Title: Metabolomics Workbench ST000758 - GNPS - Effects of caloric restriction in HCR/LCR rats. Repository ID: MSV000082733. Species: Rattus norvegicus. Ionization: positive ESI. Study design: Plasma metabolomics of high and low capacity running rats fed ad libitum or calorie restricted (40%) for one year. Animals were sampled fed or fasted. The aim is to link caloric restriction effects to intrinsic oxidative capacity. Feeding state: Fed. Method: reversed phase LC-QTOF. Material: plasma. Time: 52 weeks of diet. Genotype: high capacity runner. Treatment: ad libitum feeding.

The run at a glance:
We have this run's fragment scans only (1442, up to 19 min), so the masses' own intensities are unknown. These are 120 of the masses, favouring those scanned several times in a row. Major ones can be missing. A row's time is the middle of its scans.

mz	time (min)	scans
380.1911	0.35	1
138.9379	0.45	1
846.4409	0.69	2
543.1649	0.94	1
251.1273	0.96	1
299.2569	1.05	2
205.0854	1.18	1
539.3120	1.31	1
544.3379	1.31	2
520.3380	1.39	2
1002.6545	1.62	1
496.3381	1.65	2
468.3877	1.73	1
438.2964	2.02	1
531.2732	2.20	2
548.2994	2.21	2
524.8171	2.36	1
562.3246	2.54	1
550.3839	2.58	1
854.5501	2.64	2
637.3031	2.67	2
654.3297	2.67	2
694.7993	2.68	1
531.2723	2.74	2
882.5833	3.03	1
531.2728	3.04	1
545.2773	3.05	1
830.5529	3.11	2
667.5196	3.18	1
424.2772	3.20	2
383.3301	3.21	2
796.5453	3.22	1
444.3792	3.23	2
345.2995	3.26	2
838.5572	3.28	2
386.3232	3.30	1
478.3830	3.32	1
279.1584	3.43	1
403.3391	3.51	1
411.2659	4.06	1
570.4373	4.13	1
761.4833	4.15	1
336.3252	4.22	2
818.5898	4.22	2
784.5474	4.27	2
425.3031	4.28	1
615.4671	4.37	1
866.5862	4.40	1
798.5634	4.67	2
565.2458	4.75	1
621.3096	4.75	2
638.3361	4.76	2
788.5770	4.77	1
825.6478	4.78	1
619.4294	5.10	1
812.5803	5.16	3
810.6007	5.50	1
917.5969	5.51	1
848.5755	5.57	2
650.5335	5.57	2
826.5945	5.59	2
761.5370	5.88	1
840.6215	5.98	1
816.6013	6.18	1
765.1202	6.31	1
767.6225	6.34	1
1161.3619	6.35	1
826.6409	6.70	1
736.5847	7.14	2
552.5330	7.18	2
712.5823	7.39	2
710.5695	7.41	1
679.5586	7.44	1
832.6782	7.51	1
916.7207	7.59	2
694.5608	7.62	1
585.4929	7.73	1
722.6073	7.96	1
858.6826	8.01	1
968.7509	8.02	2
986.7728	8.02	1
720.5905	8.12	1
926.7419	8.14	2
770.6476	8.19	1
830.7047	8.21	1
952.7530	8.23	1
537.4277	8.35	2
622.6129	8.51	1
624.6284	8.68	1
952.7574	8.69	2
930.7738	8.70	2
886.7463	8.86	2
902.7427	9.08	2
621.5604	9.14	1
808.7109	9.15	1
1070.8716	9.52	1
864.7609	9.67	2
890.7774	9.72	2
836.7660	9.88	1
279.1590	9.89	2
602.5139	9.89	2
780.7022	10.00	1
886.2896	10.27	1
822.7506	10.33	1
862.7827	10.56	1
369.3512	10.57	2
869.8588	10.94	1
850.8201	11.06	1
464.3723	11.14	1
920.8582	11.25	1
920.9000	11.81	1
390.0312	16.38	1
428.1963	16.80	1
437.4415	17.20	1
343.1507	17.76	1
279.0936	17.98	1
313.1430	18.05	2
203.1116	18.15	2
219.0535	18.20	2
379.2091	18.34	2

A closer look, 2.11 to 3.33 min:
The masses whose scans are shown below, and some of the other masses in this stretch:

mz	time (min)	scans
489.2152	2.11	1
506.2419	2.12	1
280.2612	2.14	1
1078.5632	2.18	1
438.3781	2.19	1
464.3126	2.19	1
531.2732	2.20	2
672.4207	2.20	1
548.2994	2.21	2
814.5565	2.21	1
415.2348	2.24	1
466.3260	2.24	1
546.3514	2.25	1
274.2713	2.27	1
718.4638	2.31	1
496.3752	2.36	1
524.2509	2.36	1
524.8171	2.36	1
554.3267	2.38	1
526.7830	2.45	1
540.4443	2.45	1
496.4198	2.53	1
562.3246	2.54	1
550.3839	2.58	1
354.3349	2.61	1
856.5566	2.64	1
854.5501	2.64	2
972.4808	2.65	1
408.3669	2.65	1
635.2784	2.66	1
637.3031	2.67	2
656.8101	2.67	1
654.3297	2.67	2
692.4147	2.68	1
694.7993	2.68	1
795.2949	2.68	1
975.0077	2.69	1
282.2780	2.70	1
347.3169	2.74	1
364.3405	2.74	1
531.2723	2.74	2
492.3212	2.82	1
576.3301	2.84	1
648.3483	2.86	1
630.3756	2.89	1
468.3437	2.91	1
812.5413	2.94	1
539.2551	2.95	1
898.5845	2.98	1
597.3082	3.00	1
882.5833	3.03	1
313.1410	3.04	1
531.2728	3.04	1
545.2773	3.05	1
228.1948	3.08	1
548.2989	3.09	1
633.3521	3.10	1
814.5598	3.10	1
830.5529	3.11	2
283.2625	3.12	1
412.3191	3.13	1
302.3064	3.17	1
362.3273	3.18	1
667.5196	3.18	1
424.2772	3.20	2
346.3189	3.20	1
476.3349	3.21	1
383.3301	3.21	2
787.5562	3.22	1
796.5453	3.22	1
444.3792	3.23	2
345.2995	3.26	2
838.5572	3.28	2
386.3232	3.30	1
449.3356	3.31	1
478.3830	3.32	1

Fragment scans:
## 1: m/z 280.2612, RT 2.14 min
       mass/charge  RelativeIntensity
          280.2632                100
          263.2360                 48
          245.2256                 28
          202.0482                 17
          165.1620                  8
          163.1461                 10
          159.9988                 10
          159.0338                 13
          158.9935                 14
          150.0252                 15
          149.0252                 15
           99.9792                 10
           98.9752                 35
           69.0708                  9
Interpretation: Ion formula probably C18H34NO+.

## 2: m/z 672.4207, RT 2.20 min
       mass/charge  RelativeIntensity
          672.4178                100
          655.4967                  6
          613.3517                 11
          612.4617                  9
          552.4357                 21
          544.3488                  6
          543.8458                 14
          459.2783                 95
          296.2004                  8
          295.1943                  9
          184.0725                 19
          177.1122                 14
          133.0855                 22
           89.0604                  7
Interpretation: Ion formula probably C35H63NO9P+. A better scan would help confirm this.

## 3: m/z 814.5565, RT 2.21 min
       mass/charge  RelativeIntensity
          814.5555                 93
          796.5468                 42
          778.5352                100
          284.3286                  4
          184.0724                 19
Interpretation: Mass differences fit H2O to 796.5468, 2 H2O to 778.5352.

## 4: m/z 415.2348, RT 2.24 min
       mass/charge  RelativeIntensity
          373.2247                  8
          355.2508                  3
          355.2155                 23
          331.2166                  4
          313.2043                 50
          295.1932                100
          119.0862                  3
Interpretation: Mass differences fit C2H4O2 to 355.2155. Candidate ion formulas, none certain: C18H41O6P2+ 0.13.

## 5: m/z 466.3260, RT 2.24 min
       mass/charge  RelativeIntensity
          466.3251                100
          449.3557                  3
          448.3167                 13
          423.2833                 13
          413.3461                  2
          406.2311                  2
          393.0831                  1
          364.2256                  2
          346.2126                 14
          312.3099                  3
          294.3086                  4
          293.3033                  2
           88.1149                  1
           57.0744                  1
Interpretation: Mass differences fit H2O to 448.3167. Candidate ion formulas, none certain: C25H44N3O5+ 0.38.

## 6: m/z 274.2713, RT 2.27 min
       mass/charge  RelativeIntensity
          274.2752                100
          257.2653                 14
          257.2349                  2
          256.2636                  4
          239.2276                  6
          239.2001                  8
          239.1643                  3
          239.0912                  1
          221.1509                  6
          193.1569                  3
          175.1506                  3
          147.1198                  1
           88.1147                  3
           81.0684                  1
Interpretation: Ion formula probably C16H36NO2+. A better scan would help confirm this.

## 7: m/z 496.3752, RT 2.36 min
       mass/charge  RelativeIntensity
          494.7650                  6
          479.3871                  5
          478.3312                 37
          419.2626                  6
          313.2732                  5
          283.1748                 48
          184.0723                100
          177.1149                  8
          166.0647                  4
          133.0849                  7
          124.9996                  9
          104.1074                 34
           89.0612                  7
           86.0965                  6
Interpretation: Ion C25H55NO6P+, likely [M+H]+ of C25H54NO6P; structure open. Class: Glycerophospholipids.
Annotated peaks:
- m/z 313.2732 C19H37O3+
- m/z 184.0723 C5H15NO4P+
- m/z 124.9996 C2H6O4P+
- m/z 104.1074 C5H14NO+
- m/z 86.0965 C5H12N+

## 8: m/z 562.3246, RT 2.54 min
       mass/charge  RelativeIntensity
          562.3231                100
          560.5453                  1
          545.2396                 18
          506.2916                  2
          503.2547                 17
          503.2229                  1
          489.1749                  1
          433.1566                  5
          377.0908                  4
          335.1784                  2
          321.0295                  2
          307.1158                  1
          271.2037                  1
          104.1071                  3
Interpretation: Ion formula probably C26H54KNO7P+.

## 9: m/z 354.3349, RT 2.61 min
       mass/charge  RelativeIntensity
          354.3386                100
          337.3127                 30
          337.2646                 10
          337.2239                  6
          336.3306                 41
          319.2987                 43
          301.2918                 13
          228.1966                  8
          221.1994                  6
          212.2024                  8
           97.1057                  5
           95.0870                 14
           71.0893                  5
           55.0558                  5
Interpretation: Composition C22H44NO2+; not identified further. A better scan would help confirm this.

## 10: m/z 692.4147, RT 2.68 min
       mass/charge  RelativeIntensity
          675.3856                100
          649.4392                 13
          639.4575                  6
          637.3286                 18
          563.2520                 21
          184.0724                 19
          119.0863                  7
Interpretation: Small ions: 119.0863 C9H11+. Candidate ion formulas, none certain: C41H58NO8+ 0.29.

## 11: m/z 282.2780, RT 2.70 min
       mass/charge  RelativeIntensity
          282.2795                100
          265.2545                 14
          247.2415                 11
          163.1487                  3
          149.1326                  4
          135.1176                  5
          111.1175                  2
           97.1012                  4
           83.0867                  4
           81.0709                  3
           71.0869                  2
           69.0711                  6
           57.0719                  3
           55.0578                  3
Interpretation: Composition C18H36NO+; not identified further.
Annotated peaks:
- m/z 282.2795 C18H36NO+ precursor
- m/z 247.2415 C18H31+
- m/z 149.1326 C11H17+
- m/z 135.1176 C10H15+
- m/z 111.1175 C8H15+
- m/z 97.1012 C7H13+
- m/z 81.0709 C6H9+

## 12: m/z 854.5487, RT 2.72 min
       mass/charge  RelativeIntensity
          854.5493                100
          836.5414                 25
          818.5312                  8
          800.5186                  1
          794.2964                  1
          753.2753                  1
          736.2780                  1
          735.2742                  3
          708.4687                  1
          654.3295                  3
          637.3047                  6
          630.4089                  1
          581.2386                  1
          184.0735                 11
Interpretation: Mass differences fit H2O to 836.5414, 2 H2O to 818.5312.

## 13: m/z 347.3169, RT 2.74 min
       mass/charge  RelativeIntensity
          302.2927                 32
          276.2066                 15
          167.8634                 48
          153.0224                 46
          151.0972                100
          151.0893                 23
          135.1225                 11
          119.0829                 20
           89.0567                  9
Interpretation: Ion formula probably C20H43O4+. A better scan would help confirm this.

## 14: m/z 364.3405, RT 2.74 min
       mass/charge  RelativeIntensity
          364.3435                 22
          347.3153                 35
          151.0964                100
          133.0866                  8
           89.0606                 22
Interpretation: [M+NH4]+ of C20H42O4; probably 2-[2-(2-tetradecoxyethoxy)ethoxy]ethanol, CCCCCCCCCCCCCCOCCOCCOCCO or a near isomer. Class: Organooxygen compounds.
Annotated peaks:
- m/z 364.3435 C20H46NO4+ precursor
- m/z 347.3153 C20H43O4+
- m/z 151.0964 C6H15O4+

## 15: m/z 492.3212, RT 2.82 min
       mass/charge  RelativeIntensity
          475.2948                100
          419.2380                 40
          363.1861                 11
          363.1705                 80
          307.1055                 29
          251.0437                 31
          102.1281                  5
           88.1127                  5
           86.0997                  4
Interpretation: Ion formula probably C28H47NO4P+. This spectrum alone may not be enough to confirm it.
Structure candidates for C28H43O4P [M+NH4]+, most likely first:
- bis(2,4-ditert-butylphenyl) hydrogen phosphate, CC(C)(C)c1ccc(OP(=O)(O)Oc2ccc(C(C)(C)C)cc2C(C)(C)C)c(C(C)(C)C)c1 (0.15)
- bis(2,6-ditert-butylphenyl) hydrogen phosphate, CC(C)(C)c1cccc(C(C)(C)C)c1OP(=O)(O)Oc1c(C(C)(C)C)cccc1C(C)(C)C (0.04)
- not listed (0.81)
Annotated peaks:
- m/z 475.2948 C28H44O4P+
- m/z 363.1705 C20H28O4P+

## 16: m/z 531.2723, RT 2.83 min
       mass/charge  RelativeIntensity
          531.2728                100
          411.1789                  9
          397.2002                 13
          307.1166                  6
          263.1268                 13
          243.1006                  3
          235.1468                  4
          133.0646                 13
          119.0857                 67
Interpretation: Ion formula probably C33H39O6+. Another ion of the same compound would help confirm this.
Annotated peaks:
- m/z 531.2728 C33H39O6+ precursor
- m/z 411.1789 C24H27O6+
- m/z 397.2002 C24H29O5+
- m/z 307.1166 C16H19O6+
- m/z 263.1268 C15H19O4+
- m/z 235.1468 C18H19+
- m/z 133.0646 C9H9O+
- m/z 119.0857 C9H11+

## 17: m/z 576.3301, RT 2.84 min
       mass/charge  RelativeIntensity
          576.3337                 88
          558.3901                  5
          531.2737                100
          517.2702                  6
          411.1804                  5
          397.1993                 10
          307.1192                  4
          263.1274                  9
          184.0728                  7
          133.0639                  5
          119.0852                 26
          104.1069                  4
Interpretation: Mass differences fit C2H7N to 531.2737. Small ions: 119.0852 C9H11+. Candidate ion formulas, none certain: C35H46NO6+ 0.19.

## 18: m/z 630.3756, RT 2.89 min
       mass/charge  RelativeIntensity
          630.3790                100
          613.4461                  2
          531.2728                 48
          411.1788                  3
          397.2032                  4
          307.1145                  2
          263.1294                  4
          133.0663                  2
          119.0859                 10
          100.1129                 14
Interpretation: Small ions: 119.0859 C9H11+, 100.1129 C6H14N+. Candidate ion formulas, none certain: C32H57NO9P+ 0.38.

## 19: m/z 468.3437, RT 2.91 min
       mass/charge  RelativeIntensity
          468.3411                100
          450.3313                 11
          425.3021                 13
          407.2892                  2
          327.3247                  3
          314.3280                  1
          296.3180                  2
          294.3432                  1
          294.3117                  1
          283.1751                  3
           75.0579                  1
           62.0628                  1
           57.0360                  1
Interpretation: Mass differences fit C2H8NO4P to 327.3247. Candidate ion formulas, none certain: C25H46N3O5+ 0.11.

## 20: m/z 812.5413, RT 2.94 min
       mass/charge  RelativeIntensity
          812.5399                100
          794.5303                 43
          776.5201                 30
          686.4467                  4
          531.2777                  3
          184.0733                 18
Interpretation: Tentatively the lipid PC 36:5;O2 (C44H78NO10P, [M+H]+). A better scan would help confirm this.
Annotated peaks:
- m/z 812.5399 C44H79NO10P+ precursor
- m/z 794.5303 C44H77NO9P+
- m/z 776.5201 C44H75NO8P+
- m/z 184.0733 C5H15NO4P+

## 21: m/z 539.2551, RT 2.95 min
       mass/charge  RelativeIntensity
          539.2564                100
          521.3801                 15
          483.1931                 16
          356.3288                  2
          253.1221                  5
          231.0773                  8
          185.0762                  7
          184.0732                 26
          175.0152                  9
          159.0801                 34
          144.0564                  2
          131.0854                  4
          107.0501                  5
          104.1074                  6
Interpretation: Mass differences fit C4H8 to 483.1931. Small ions: 131.0854 C10H11+, 107.0501 C7H7O+, 104.1074 C5H14NO+. Possible markers: 104.1074 (choline).

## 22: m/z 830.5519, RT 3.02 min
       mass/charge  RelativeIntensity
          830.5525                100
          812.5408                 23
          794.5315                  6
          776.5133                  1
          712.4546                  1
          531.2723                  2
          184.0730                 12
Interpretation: Mass differences fit H2O to 812.5408, 2 H2O to 794.5315.

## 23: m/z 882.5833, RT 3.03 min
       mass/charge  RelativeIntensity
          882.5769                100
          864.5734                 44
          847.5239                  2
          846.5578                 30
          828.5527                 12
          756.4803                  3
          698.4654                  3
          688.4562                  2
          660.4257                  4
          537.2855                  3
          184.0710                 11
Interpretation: Mass differences fit H2O to 864.5734, 3 H2O to 828.5527.

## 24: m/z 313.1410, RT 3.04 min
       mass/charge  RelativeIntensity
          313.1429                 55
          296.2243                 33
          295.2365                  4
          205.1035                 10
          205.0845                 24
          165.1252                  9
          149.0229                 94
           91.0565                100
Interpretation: Composition C19H21O4+; not identified further. A better scan would help confirm this.

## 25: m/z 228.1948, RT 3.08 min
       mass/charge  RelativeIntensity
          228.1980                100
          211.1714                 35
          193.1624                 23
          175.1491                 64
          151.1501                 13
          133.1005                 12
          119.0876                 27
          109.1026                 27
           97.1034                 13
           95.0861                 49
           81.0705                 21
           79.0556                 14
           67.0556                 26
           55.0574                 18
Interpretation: Small ions: 95.0861 C7H11+, 81.0705 C6H9+.

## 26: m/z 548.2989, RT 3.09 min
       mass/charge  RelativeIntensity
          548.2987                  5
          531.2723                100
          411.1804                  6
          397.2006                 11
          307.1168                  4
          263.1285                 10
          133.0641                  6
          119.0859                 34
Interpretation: Ion C33H42NO6+, likely [M+NH4]+ of C33H38O6; structure open.
Annotated peaks:
- m/z 548.2987 C33H42NO6+ precursor
- m/z 531.2723 C33H39O6+
- m/z 411.1804 C24H27O6+
- m/z 397.2006 C24H29O5+
- m/z 307.1168 C16H19O6+
- m/z 263.1285 C15H19O4+
- m/z 133.0641 C9H9O+
- m/z 119.0859 C9H11+

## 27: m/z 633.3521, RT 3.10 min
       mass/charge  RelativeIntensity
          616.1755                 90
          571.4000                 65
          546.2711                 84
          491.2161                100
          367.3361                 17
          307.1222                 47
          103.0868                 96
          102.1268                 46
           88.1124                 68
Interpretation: Small ions: 103.0868 C4H11N2O+, 102.1268 C6H16N+, 88.1124 C5H14N+.

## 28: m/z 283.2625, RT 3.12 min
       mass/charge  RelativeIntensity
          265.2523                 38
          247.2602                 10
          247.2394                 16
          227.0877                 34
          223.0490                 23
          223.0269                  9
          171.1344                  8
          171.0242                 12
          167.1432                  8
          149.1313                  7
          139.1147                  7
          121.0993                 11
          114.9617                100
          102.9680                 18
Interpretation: Composition C18H35O2+; not identified further. Some main peaks are unassigned, so the spectrum may be mixed.

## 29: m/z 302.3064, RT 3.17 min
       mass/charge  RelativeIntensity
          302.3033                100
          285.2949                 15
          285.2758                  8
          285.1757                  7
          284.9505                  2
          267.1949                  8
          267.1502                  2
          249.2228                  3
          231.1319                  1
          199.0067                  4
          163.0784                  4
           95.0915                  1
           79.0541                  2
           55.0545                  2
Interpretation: Composition C18H40NO2+; not identified further. A better scan would help confirm this.

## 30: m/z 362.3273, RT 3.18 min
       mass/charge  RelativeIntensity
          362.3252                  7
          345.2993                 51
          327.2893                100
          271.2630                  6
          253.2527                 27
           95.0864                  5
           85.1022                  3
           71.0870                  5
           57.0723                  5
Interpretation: Probably MG 17:0, C20H40O4, as [M+NH4]+.
Annotated peaks:
- m/z 362.3252 C20H44NO4+ precursor
- m/z 345.2993 C20H41O4+
- m/z 327.2893 C20H39O3+
- m/z 271.2630 C17H35O2+
- m/z 253.2527 C17H33O+
- m/z 95.0864 C7H11+

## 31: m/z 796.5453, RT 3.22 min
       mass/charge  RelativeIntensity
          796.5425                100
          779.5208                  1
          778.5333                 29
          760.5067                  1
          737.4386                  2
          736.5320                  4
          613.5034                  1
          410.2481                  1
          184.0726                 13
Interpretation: Ion C44H79NO9P+, likely [M+H]+ of C44H78NO9P; structure open.
Annotated peaks:
- m/z 796.5425 C44H79NO9P+ precursor
- m/z 778.5333 C44H77NO8P+
- m/z 410.2481 C29H32NO+
- m/z 184.0726 C5H15NO4P+

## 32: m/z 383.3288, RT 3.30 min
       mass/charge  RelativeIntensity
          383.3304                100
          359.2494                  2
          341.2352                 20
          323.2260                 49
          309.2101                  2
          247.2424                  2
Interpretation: Ion formula probably C27H43O+. This spectrum alone may not be enough to confirm it.

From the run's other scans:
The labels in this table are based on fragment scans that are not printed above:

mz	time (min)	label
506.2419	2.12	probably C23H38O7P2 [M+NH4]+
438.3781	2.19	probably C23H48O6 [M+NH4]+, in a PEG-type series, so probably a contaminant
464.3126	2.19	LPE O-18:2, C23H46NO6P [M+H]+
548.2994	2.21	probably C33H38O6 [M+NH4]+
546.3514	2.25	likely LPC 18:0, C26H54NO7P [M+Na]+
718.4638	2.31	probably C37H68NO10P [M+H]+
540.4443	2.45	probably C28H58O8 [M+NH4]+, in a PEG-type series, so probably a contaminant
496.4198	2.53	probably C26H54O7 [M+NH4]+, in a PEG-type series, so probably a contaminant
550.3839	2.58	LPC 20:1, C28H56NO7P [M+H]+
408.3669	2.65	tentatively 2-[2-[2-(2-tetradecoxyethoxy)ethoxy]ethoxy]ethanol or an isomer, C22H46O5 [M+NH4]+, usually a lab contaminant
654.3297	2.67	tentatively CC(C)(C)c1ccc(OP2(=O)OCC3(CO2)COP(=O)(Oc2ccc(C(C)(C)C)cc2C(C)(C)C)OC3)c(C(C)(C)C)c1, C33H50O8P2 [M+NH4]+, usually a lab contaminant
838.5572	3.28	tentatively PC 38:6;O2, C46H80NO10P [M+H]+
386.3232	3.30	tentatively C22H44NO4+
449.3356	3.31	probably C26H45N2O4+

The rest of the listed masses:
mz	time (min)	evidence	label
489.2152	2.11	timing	probably [M+H]+ of the molecule that gives 506.2419 (C23H38O7P2)
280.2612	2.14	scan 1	tentatively C18H34NO+
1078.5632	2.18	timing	probably [2M+NH4]+ of the molecule that gives 548.2994 (C33H38O6)
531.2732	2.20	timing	probably [M+H]+ of the molecule that gives 548.2994 (C33H38O6)
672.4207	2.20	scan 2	tentatively C35H63NO9P+
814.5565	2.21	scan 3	unknown
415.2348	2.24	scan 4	unknown
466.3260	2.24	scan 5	unknown
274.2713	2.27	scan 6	tentatively C16H36NO2+
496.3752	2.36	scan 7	probably C25H54NO6P [M+H]+
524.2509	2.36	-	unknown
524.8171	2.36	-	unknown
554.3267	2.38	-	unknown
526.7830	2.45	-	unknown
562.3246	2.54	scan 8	tentatively C26H54KNO7P+
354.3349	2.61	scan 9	probably C22H44NO2+
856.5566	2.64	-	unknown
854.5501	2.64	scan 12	unknown
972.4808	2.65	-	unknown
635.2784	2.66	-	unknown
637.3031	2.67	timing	probably [M+H]+ of the molecule that gives 654.3297 (C33H50O8P2), usually a lab contaminant
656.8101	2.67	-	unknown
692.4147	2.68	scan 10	unknown
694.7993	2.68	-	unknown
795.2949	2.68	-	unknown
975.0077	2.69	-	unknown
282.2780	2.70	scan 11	C18H36NO+
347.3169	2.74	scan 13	tentatively C20H43O4+
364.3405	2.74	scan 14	likely 2-[2-(2-tetradecoxyethoxy)ethoxy]ethanol or an isomer, C20H42O4 [M+NH4]+, usually a lab contaminant
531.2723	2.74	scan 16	tentatively C33H39O6+
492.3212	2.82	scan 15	tentatively C28H47NO4P+
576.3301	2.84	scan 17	unknown
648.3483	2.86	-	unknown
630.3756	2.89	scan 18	unknown
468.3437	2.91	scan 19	unknown
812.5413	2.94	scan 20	tentatively PC 36:5;O2, C44H78NO10P [M+H]+
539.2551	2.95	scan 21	unknown
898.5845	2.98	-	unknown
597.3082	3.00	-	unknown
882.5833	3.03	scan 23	unknown
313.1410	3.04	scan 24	probably C19H21O4+
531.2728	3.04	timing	probably [M+H]+ of the molecule that gives 548.2989 (C33H38O6)
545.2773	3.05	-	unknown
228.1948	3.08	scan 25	unknown
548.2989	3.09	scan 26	probably C33H38O6 [M+NH4]+
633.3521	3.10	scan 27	unknown
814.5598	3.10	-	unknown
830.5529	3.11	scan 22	unknown
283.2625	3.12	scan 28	probably C18H35O2+ (the spectrum may be mixed)
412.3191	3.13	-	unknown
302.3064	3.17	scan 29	probably C18H40NO2+
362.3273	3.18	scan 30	likely MG 17:0, C20H40O4 [M+NH4]+
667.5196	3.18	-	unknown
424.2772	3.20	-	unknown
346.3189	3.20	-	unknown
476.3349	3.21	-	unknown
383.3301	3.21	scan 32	tentatively C27H43O+
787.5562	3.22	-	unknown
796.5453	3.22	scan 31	probably C44H78NO9P [M+H]+
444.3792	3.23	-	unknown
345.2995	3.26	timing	probably [M+H]+ of the molecule that gives 362.3273 (likely MG 17:0)
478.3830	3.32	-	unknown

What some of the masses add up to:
- At 2.12 min, 2 masses probably come from one molecule, C23H38O7P2: 506.2419 [M+NH4]+ and 489.2152 [M+H]+.
- At 2.21 min, 3 masses probably come from one molecule, C33H38O6: 548.2994 [M+NH4]+, 531.2732 [M+H]+ and 1078.5632 [2M+NH4]+.
- At 2.67 min, 2 masses probably come from one molecule, tentatively CC(C)(C)c1ccc(OP2(=O)OCC3(CO2)COP(=O)(Oc2ccc(C(C)(C)C)cc2C(C)(C)C)OC3)c(C(C)(C)C)c1 (C33H50O8P2), usually a lab contaminant: 654.3297 [M+NH4]+ and 637.3031 [M+H]+.
- At 3.09 min, 2 masses probably come from one molecule, C33H38O6: 548.2989 [M+NH4]+ and 531.2728 [M+H]+.
- At 3.18 min, 2 masses probably come from one molecule, likely MG 17:0 (C20H40O4): 362.3273 [M+NH4]+ and 345.2995 [M+H]+.